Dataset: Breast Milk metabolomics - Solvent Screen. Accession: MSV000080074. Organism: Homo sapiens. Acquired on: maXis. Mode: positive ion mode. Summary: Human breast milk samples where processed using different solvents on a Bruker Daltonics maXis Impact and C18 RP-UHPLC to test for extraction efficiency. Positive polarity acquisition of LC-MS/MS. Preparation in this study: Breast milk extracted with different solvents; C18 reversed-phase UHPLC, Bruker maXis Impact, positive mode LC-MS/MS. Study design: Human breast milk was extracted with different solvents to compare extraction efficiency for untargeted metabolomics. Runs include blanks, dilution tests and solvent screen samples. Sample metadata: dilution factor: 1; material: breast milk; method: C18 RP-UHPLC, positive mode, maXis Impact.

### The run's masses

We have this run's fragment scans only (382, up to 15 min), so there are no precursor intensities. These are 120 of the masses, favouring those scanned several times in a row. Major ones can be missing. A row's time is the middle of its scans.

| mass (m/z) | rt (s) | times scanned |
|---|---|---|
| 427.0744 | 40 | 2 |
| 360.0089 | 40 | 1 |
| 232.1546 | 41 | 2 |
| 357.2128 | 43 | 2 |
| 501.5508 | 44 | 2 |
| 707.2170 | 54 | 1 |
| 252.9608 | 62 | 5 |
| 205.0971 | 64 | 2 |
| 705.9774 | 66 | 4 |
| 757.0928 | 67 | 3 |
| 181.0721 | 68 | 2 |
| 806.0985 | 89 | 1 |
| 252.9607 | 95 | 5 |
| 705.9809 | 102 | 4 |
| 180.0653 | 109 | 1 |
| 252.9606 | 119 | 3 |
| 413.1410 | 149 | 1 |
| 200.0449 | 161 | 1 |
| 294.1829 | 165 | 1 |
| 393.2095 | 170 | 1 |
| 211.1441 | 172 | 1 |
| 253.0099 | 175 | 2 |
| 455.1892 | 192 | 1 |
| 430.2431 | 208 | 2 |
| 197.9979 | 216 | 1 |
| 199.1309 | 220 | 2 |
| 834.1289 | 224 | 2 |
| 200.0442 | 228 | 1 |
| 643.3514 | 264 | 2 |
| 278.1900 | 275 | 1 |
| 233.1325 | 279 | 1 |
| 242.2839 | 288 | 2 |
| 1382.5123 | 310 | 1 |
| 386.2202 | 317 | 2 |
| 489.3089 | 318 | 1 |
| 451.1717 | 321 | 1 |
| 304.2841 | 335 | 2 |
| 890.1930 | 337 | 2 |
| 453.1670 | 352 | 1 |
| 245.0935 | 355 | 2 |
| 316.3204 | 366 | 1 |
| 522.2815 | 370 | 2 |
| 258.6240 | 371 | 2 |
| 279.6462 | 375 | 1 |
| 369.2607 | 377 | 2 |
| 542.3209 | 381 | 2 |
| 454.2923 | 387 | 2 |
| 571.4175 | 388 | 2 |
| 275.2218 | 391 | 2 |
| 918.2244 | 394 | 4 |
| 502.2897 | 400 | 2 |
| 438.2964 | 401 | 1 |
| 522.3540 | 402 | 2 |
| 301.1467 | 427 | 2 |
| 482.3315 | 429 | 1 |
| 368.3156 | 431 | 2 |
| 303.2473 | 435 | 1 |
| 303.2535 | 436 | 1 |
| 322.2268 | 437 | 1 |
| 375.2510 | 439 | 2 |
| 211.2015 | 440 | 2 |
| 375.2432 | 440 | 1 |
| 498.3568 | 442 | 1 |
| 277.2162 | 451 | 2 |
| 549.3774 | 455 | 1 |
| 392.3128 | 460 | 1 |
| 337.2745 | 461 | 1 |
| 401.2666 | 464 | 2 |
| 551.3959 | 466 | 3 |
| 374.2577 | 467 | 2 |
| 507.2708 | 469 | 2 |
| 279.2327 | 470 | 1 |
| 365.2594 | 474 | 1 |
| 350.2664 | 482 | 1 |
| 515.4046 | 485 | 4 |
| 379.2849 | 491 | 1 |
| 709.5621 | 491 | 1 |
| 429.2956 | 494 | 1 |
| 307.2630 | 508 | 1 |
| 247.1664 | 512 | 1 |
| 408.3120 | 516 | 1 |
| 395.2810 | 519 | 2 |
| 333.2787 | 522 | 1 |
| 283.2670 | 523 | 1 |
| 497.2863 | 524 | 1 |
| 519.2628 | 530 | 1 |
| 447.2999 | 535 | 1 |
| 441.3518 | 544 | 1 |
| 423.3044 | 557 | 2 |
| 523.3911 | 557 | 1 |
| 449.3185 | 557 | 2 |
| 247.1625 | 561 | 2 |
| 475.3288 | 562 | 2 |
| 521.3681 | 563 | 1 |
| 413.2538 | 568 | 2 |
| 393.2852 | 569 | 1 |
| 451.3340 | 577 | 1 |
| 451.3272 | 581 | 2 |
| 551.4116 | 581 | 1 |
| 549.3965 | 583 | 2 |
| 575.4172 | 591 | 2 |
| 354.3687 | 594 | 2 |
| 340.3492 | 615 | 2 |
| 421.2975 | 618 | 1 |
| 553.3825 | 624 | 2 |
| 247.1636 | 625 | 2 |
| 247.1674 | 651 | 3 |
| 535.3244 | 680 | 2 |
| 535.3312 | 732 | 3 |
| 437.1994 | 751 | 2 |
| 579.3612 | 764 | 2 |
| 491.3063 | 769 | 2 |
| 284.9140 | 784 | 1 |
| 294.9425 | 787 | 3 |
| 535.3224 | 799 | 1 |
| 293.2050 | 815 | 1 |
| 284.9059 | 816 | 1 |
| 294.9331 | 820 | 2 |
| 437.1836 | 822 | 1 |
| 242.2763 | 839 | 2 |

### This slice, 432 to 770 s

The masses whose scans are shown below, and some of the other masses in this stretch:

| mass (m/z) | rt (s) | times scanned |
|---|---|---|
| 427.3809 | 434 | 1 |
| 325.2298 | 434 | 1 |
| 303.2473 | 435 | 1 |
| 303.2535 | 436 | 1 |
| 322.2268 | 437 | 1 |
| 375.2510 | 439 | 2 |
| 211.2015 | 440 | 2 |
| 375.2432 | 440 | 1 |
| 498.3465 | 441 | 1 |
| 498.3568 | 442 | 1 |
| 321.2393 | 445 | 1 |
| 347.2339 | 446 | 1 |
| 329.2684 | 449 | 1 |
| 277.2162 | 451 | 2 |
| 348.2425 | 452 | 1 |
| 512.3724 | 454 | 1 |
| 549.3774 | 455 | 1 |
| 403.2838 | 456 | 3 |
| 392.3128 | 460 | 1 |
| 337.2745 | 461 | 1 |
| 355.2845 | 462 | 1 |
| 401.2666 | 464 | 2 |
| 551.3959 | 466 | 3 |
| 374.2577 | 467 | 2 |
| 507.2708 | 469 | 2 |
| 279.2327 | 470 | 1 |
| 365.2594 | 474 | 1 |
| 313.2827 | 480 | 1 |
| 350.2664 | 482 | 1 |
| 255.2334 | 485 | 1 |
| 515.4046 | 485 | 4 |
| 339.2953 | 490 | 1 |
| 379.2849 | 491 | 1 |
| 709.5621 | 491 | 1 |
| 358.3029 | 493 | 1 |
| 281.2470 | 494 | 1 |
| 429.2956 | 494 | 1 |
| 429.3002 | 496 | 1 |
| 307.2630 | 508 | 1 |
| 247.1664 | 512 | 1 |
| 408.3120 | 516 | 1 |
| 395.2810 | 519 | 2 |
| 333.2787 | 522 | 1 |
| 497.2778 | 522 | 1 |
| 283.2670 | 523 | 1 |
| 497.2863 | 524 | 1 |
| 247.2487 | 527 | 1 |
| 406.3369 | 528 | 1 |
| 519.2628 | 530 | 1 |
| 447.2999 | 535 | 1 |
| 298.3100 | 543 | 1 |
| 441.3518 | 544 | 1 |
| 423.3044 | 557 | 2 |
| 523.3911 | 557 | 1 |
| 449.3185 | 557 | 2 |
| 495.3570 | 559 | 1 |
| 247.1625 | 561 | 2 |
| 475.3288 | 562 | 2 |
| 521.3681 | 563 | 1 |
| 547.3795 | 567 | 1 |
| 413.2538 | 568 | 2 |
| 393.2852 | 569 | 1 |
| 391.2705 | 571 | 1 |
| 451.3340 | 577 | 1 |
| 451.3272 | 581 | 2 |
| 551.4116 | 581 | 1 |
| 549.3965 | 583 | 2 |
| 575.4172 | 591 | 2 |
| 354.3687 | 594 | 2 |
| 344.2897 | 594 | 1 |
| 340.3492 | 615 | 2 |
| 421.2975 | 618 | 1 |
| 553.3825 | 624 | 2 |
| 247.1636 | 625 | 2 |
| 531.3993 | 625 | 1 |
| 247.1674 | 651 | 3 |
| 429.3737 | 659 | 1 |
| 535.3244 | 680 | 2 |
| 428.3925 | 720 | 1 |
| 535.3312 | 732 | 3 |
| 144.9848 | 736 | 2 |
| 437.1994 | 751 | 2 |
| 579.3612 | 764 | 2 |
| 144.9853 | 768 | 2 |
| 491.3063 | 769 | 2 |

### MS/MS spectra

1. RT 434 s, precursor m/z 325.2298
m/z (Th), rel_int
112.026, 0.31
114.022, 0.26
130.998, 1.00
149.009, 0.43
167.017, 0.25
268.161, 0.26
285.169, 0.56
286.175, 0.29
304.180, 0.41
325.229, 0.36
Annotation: Not annotated.

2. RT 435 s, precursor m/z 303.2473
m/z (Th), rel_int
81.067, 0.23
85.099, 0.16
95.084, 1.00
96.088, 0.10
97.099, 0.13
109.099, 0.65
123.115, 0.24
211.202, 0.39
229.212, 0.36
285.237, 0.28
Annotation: Losses from the precursor: H2O to 285.237.

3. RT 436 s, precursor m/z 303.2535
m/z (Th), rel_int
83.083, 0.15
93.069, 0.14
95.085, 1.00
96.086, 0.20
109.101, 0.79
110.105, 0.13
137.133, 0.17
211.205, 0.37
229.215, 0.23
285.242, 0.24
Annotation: C17H35O4+; most likely C17H34O4 as [M+H]+. No structure assigned. Confidence 0.94. Likely class: Glycerolipids.
Assigned peaks:
m/z 93.069 C7H9+
m/z 95.085 C7H11+
m/z 109.101 C8H13+
m/z 137.133 C10H17+
m/z 211.205 C14H27O+ (loss of C3H8O3)
m/z 229.215 C14H29O2+ (loss of C3H6O2)
m/z 285.242 C17H33O3+ (loss of H2O)

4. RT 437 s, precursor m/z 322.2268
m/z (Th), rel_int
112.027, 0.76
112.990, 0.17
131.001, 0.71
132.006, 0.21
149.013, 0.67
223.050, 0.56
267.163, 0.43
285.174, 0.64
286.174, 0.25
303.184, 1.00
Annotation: No confident match or formula.

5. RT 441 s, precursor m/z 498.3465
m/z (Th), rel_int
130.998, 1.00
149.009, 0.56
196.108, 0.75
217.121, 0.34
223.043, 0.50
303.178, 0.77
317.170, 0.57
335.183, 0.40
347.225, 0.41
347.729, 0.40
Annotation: Not annotated.

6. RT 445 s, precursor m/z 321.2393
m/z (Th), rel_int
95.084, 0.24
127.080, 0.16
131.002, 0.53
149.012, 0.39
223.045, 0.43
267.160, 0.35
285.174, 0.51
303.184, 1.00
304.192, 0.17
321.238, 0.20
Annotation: No annotation.

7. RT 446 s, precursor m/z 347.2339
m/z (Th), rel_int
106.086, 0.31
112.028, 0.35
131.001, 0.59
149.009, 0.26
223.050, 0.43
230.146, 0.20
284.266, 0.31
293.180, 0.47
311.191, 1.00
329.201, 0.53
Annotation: Low-mass fragments fit 106.086 C4H12NO2+.

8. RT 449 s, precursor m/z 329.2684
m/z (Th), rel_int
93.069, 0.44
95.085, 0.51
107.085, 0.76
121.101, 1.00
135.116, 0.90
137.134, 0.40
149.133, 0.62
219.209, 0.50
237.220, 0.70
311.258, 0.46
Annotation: C19H37O4+; most likely C19H36O4 as [M+H]+. No structure assigned. Confidence 0.95.
Assigned peaks:
m/z 93.069 C7H9+
m/z 95.085 C7H11+
m/z 107.085 C8H11+
m/z 121.101 C9H13+
m/z 135.116 C10H15+
m/z 137.134 C10H17+
m/z 149.133 C11H17+
m/z 219.209 C16H27+
m/z 237.220 C16H29O+ (loss of C3H8O3)
m/z 311.258 C19H35O3+ (loss of H2O)

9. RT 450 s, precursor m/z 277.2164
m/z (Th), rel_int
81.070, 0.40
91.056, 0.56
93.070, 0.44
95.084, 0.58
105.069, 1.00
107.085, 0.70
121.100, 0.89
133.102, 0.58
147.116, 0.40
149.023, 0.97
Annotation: The ion is C18H29O2+. Confidence 1.00.
Assigned peaks:
m/z 81.070 C6H9+
m/z 91.056 C7H7+
m/z 93.070 C7H9+
m/z 95.084 C7H11+
m/z 105.069 C8H9+
m/z 107.085 C8H11+
m/z 121.100 C9H13+
m/z 133.102 C10H13+
m/z 147.116 C11H15+

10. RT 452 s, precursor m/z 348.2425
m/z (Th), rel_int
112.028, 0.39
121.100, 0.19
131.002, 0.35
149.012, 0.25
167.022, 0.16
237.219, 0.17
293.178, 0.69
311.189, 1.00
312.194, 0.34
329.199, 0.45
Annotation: Not annotated.

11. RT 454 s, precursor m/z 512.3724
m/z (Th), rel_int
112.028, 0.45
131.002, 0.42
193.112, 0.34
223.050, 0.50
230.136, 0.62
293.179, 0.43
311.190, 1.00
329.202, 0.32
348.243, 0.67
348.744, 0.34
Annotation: Not annotated.

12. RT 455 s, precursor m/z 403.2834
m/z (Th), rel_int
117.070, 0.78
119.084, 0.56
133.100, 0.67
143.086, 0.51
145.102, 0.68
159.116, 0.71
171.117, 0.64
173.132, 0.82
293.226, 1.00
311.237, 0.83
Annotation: Best ion formula, uncertain: C25H39O4+. Confidence 0.80.
Assigned peaks:
m/z 117.070 C9H9+
m/z 119.084 C9H11+
m/z 133.100 C10H13+
m/z 143.086 C11H11+
m/z 145.102 C11H13+
m/z 159.116 C12H15+
m/z 171.117 C13H15+
m/z 173.132 C13H17+
m/z 293.226 C22H29+
m/z 311.237 C22H31O+ (loss of C3H8O3)

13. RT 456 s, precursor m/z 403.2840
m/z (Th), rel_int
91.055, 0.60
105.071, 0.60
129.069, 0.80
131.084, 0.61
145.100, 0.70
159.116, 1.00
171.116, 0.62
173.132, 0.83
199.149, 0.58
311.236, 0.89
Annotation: Best ion formula, uncertain: C25H39O4+. Confidence 0.80.
Assigned peaks:
m/z 91.055 C7H7+
m/z 105.071 C8H9+
m/z 129.069 C10H9+
m/z 131.084 C10H11+
m/z 145.100 C11H13+
m/z 159.116 C12H15+
m/z 171.116 C13H15+
m/z 173.132 C13H17+
m/z 199.149 C15H19+
m/z 311.236 C22H31O+ (loss of C3H8O3)

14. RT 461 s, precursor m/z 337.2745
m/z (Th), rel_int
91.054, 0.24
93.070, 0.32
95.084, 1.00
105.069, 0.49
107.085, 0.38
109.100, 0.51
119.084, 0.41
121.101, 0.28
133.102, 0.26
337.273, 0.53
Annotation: The ion is C21H37O3+. Confidence 0.98.
Assigned peaks:
m/z 91.054 C7H7+
m/z 93.070 C7H9+
m/z 95.084 C7H11+
m/z 105.069 C8H9+
m/z 107.085 C8H11+
m/z 109.100 C8H13+
m/z 119.084 C9H11+
m/z 121.101 C9H13+
m/z 133.102 C10H13+
m/z 337.273 C21H37O3+ precursor

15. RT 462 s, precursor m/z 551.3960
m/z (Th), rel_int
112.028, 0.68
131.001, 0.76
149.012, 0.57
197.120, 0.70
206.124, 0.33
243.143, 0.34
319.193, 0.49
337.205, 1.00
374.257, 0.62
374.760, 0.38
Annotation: No annotation.

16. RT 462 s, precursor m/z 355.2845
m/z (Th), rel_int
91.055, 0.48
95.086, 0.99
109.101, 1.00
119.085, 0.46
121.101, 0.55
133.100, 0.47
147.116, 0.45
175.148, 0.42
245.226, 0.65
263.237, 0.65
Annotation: C21H39O4+; most likely C21H38O4 as [M+H]+. No structure assigned. Confidence 0.92.
Assigned peaks:
m/z 91.055 C7H7+
m/z 95.086 C7H11+
m/z 109.101 C8H13+
m/z 119.085 C9H11+
m/z 121.101 C9H13+
m/z 133.100 C10H13+
m/z 147.116 C11H15+
m/z 175.148 C13H19+
m/z 245.226 C18H29+
m/z 263.237 C18H31O+ (loss of C3H8O3)

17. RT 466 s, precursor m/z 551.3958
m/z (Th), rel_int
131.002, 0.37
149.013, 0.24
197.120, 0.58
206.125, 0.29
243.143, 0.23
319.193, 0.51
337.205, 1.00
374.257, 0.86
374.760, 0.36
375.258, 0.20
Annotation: No confident match or formula.

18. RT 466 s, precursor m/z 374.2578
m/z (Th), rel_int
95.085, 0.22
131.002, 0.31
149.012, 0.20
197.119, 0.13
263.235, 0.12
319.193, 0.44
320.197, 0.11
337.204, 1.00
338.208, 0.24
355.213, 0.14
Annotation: Unknown.

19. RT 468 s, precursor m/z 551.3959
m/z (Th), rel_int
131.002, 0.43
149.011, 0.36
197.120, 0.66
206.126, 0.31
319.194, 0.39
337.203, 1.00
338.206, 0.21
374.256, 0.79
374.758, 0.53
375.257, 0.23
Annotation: Unassigned.

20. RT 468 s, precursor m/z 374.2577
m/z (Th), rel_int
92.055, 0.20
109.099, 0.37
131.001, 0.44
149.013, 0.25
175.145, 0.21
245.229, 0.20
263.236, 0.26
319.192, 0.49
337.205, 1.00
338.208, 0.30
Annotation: Not annotated.

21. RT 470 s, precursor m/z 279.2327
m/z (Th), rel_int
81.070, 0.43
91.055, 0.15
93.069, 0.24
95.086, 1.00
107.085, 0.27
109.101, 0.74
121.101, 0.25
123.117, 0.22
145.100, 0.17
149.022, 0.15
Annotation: Probably FA 18:3, C18H30O2, as [M+H]+. Confidence 0.81.
Assigned peaks:
m/z 81.070 C6H9+
m/z 91.055 C7H7+
m/z 93.069 C7H9+
m/z 95.086 C7H11+
m/z 107.085 C8H11+
m/z 109.101 C8H13+
m/z 121.101 C9H13+
m/z 123.117 C9H15+
m/z 145.100 C11H13+

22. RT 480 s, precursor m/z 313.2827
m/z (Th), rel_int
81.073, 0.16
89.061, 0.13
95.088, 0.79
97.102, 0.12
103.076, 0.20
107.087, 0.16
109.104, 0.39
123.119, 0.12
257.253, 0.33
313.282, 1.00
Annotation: Low-mass fragments fit 97.102 C7H13+, 89.061 C4H9O2+. Commonly read as 89.061 (polyethylene glycol unit), though other structures fit.

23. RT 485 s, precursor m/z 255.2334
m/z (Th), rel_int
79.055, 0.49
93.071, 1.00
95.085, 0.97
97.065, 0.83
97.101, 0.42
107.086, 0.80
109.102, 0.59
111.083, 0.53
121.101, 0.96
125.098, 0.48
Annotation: The ion is C16H31O2+. Confidence 1.00.
Assigned peaks:
m/z 79.055 C6H7+
m/z 93.071 C7H9+
m/z 95.085 C7H11+
m/z 97.065 C6H9O+
m/z 97.101 C7H13+
m/z 107.086 C8H11+
m/z 109.102 C8H13+
m/z 121.101 C9H13+

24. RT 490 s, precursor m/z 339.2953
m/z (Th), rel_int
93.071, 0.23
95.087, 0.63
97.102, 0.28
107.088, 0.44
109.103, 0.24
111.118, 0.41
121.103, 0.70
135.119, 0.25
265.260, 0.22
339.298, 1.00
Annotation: Low-mass fragments fit 111.118 C8H15+, 97.102 C7H13+, 93.071 C7H9+.

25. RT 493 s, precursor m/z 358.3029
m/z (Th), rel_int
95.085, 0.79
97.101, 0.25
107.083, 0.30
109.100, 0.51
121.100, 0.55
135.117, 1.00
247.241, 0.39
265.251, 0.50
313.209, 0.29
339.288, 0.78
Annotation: Tentative formulas, best first: C19H40N3O3+, score 0.58. If right, neutral C19H39N3O3, [M+H]+. If C19H40N3O3+: fragments: 265.251 C18H33O+, 247.241 C18H31+, 135.117 C10H15+, 121.100 C9H13+, 109.100 C8H13+, 97.101 C7H13+, 95.085 C7H11+.

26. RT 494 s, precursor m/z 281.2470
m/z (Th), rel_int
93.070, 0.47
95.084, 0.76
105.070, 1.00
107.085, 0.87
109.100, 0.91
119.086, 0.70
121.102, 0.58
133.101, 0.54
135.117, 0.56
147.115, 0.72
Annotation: The ion is C18H33O2+. Confidence 1.00.
Assigned peaks:
m/z 93.070 C7H9+
m/z 95.084 C7H11+
m/z 105.070 C8H9+
m/z 107.085 C8H11+
m/z 109.100 C8H13+
m/z 119.086 C9H11+
m/z 121.102 C9H13+
m/z 133.101 C10H13+
m/z 135.117 C10H15+
m/z 147.115 C11H15+

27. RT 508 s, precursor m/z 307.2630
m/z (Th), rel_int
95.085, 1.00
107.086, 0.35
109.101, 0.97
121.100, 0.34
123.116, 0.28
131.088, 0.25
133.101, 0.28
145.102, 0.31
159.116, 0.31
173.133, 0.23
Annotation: C20H35O2+; most likely C20H34O2 as [M+H]+. No structure assigned. Confidence 0.92.
Assigned peaks:
m/z 95.085 C7H11+
m/z 107.086 C8H11+
m/z 109.101 C8H13+
m/z 121.100 C9H13+
m/z 123.116 C9H15+
m/z 133.101 C10H13+
m/z 145.102 C11H13+
m/z 159.116 C12H15+

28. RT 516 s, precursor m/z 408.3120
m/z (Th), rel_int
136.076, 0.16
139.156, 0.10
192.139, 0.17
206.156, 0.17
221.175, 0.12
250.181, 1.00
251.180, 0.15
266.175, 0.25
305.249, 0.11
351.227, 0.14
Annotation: Best ion formula, uncertain: C24H42NO4+. Confidence 0.66.
Assigned peaks:
m/z 136.076 C8H10NO+
m/z 192.139 C12H18NO+
m/z 221.175 C11H25O4+
m/z 250.181 C15H24NO2+
m/z 266.175 C15H24NO3+
m/z 305.249 C20H33O2+

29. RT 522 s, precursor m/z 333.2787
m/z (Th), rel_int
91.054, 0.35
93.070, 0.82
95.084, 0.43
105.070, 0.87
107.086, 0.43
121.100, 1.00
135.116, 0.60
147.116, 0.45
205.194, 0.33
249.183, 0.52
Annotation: Best ion formula, uncertain: C22H37O2+. Confidence 0.86.
Assigned peaks:
m/z 91.054 C7H7+
m/z 93.070 C7H9+
m/z 95.084 C7H11+
m/z 105.070 C8H9+
m/z 107.086 C8H11+
m/z 121.100 C9H13+
m/z 135.116 C10H15+
m/z 147.116 C11H15+
m/z 205.194 C15H25+
m/z 249.183 C16H25O2+ (loss of C6H12)

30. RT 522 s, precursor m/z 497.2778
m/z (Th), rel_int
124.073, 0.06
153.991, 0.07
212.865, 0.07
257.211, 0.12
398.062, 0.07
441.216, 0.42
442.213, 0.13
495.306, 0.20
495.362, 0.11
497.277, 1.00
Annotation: Best ion formula, uncertain: C28H43NaO4P+. Another ion of the same compound would help confirm this.

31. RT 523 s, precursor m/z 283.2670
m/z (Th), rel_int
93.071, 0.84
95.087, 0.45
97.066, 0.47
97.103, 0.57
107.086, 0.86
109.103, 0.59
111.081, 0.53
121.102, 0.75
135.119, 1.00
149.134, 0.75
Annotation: Low-mass fragments fit 97.066 C6H9O+, 95.087 C7H11+.

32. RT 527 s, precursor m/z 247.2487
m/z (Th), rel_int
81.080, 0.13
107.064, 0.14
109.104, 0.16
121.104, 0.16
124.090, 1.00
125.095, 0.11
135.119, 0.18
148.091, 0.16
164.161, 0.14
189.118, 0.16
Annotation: Unassigned.

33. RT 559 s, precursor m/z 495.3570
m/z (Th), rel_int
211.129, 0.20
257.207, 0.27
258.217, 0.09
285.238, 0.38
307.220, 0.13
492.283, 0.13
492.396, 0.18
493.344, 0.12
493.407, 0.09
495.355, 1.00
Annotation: No annotation.

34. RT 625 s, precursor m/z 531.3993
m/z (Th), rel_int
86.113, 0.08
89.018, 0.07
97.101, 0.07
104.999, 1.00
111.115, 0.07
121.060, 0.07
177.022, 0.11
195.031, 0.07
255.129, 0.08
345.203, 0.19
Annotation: Low-mass fragments fit 97.101 C7H13+.

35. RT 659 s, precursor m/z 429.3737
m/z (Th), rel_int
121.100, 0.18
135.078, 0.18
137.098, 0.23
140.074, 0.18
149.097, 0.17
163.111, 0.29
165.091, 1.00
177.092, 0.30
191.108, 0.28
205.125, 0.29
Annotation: The ion is C29H49O2+. Confidence 0.90.
Assigned peaks:
m/z 121.100 C9H13+
m/z 149.097 C10H13O+
m/z 163.111 C11H15O+
m/z 165.091 C10H13O2+
m/z 177.092 C11H13O2+
m/z 191.108 C12H15O2+

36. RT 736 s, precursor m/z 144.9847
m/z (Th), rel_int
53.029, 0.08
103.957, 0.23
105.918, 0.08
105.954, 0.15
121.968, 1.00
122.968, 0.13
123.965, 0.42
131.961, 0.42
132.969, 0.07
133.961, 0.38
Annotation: Reads as inorganic or metal-containing ion. Confidence 0.80.

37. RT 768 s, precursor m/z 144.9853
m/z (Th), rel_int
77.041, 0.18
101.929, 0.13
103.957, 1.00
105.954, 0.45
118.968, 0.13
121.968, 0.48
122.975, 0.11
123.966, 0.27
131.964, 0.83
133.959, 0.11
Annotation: Reads as inorganic or metal-containing ion. Confidence 0.80.

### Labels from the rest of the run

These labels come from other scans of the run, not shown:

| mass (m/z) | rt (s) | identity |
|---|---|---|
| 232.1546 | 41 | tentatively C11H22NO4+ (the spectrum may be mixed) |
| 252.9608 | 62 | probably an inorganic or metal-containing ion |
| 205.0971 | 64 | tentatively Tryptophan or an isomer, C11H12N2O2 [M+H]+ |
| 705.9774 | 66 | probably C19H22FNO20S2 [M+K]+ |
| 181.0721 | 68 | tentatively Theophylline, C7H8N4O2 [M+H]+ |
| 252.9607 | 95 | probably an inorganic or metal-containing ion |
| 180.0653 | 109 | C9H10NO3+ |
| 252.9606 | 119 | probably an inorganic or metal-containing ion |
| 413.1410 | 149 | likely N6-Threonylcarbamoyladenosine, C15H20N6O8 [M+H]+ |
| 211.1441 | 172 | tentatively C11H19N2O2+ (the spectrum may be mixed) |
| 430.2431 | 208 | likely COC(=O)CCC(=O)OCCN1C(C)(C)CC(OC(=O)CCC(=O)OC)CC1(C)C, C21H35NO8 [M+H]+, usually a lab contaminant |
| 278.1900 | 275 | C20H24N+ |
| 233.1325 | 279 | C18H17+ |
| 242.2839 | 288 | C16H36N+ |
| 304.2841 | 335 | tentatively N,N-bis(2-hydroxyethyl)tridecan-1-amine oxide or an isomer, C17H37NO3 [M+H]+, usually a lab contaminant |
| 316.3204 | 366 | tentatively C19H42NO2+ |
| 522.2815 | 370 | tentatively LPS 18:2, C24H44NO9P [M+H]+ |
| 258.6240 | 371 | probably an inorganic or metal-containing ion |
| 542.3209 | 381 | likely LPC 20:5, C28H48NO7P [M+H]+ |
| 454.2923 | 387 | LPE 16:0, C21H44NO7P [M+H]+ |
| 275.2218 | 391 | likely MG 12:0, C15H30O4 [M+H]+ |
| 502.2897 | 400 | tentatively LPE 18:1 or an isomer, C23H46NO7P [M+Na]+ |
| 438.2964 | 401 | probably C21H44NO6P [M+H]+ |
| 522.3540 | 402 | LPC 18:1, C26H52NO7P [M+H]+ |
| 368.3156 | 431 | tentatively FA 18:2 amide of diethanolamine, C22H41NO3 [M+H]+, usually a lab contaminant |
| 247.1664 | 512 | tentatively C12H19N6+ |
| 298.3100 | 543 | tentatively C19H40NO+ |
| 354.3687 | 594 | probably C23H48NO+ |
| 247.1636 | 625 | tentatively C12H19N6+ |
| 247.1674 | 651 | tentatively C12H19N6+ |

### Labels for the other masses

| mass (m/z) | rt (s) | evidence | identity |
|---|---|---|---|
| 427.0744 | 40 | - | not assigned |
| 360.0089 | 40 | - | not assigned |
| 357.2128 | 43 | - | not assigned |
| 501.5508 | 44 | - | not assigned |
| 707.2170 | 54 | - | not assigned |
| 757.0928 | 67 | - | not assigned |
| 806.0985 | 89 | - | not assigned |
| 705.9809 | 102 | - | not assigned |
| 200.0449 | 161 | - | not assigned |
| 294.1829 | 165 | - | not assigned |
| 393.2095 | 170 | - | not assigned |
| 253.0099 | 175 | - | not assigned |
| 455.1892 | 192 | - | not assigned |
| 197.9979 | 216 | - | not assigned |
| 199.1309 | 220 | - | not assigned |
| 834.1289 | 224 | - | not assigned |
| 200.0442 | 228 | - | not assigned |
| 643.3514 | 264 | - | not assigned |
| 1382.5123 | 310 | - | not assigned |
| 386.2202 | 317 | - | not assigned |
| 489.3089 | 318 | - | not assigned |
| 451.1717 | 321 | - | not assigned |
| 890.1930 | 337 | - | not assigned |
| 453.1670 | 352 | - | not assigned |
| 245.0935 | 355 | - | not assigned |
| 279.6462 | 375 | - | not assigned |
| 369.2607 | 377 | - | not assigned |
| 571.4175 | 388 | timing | probably [2M+Na]+ of the molecule that gives 275.2218 (likely MG 12:0) |
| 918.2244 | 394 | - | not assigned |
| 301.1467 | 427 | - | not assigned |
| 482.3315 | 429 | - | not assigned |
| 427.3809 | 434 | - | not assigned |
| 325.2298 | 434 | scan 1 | not assigned |
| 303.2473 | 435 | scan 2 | not assigned |
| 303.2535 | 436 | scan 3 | probably C17H34O4 [M+H]+ |
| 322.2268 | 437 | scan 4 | not assigned |
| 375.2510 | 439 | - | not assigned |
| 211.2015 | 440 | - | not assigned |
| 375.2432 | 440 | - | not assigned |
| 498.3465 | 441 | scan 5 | not assigned |
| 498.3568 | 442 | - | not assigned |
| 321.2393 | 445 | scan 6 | not assigned |
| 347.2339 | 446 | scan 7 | not assigned |
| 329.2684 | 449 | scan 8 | probably C19H36O4 [M+H]+ |
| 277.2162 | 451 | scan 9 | C18H29O2+ |
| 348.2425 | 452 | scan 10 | not assigned |
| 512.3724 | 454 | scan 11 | not assigned |
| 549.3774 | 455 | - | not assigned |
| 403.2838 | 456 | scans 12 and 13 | tentatively C25H39O4+ |
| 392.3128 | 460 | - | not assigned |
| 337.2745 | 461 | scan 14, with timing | probably [M+H-H2O]+ of the molecule that gives 355.2845 (C21H38O4) |
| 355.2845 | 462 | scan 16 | probably C21H38O4 [M+H]+ |
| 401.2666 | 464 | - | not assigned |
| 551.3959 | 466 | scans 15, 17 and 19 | not assigned |
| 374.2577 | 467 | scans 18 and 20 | not assigned |
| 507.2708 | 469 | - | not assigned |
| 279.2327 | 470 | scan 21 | likely FA 18:3, C18H30O2 [M+H]+ |
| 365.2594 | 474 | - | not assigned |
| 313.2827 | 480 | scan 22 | not assigned |
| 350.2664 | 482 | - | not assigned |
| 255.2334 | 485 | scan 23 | C16H31O2+ |
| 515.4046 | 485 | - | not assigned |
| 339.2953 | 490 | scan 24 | not assigned |
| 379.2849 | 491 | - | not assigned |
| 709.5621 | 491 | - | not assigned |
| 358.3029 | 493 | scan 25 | not assigned |
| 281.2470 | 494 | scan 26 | C18H33O2+ |
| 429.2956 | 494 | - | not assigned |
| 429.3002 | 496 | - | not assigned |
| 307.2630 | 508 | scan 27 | probably C20H34O2 [M+H]+ |
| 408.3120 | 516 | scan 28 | tentatively C24H42NO4+ |
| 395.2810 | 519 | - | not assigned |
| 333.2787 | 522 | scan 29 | tentatively C22H37O2+ |
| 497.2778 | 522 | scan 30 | tentatively C28H43NaO4P+ |
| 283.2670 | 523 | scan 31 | not assigned |
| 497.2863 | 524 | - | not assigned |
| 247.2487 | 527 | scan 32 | not assigned |
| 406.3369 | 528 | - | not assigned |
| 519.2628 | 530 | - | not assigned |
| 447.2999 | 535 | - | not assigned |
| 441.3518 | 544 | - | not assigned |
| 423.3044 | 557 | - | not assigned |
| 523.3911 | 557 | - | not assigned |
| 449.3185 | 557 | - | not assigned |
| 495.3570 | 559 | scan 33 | not assigned |
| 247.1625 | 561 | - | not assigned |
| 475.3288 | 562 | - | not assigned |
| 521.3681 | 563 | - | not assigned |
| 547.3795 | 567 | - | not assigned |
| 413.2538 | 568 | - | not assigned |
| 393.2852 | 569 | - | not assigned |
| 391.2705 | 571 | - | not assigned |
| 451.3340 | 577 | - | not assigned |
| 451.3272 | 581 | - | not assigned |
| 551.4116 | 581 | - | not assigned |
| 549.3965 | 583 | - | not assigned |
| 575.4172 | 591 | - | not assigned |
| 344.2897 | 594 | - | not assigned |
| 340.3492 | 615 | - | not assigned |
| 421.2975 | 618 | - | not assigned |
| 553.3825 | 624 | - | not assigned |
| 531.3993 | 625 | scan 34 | not assigned |
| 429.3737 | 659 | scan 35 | C29H49O2+ |
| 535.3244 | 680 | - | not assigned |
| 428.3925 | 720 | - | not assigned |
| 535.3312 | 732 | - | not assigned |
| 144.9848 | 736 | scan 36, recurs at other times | probably an inorganic or metal-containing ion (perhaps background, or a peak's tail) |
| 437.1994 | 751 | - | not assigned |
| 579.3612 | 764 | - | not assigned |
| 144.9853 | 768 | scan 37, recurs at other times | probably an inorganic or metal-containing ion (perhaps background, or a peak's tail) |
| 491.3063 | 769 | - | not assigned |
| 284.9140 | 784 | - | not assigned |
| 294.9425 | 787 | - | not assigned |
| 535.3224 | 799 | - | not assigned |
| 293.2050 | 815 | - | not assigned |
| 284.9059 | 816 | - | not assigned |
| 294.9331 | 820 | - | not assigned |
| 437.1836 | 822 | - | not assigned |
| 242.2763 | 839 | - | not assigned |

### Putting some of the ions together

- At 391 s, 2 masses probably come from one molecule, likely MG 12:0 (C15H30O4): 275.2218 [M+H]+ and 571.4175 [2M+Na]+.
- At 462 s, 2 masses probably come from one molecule, C21H38O4: 355.2845 [M+H]+ and 337.2745 [M+H-H2O]+.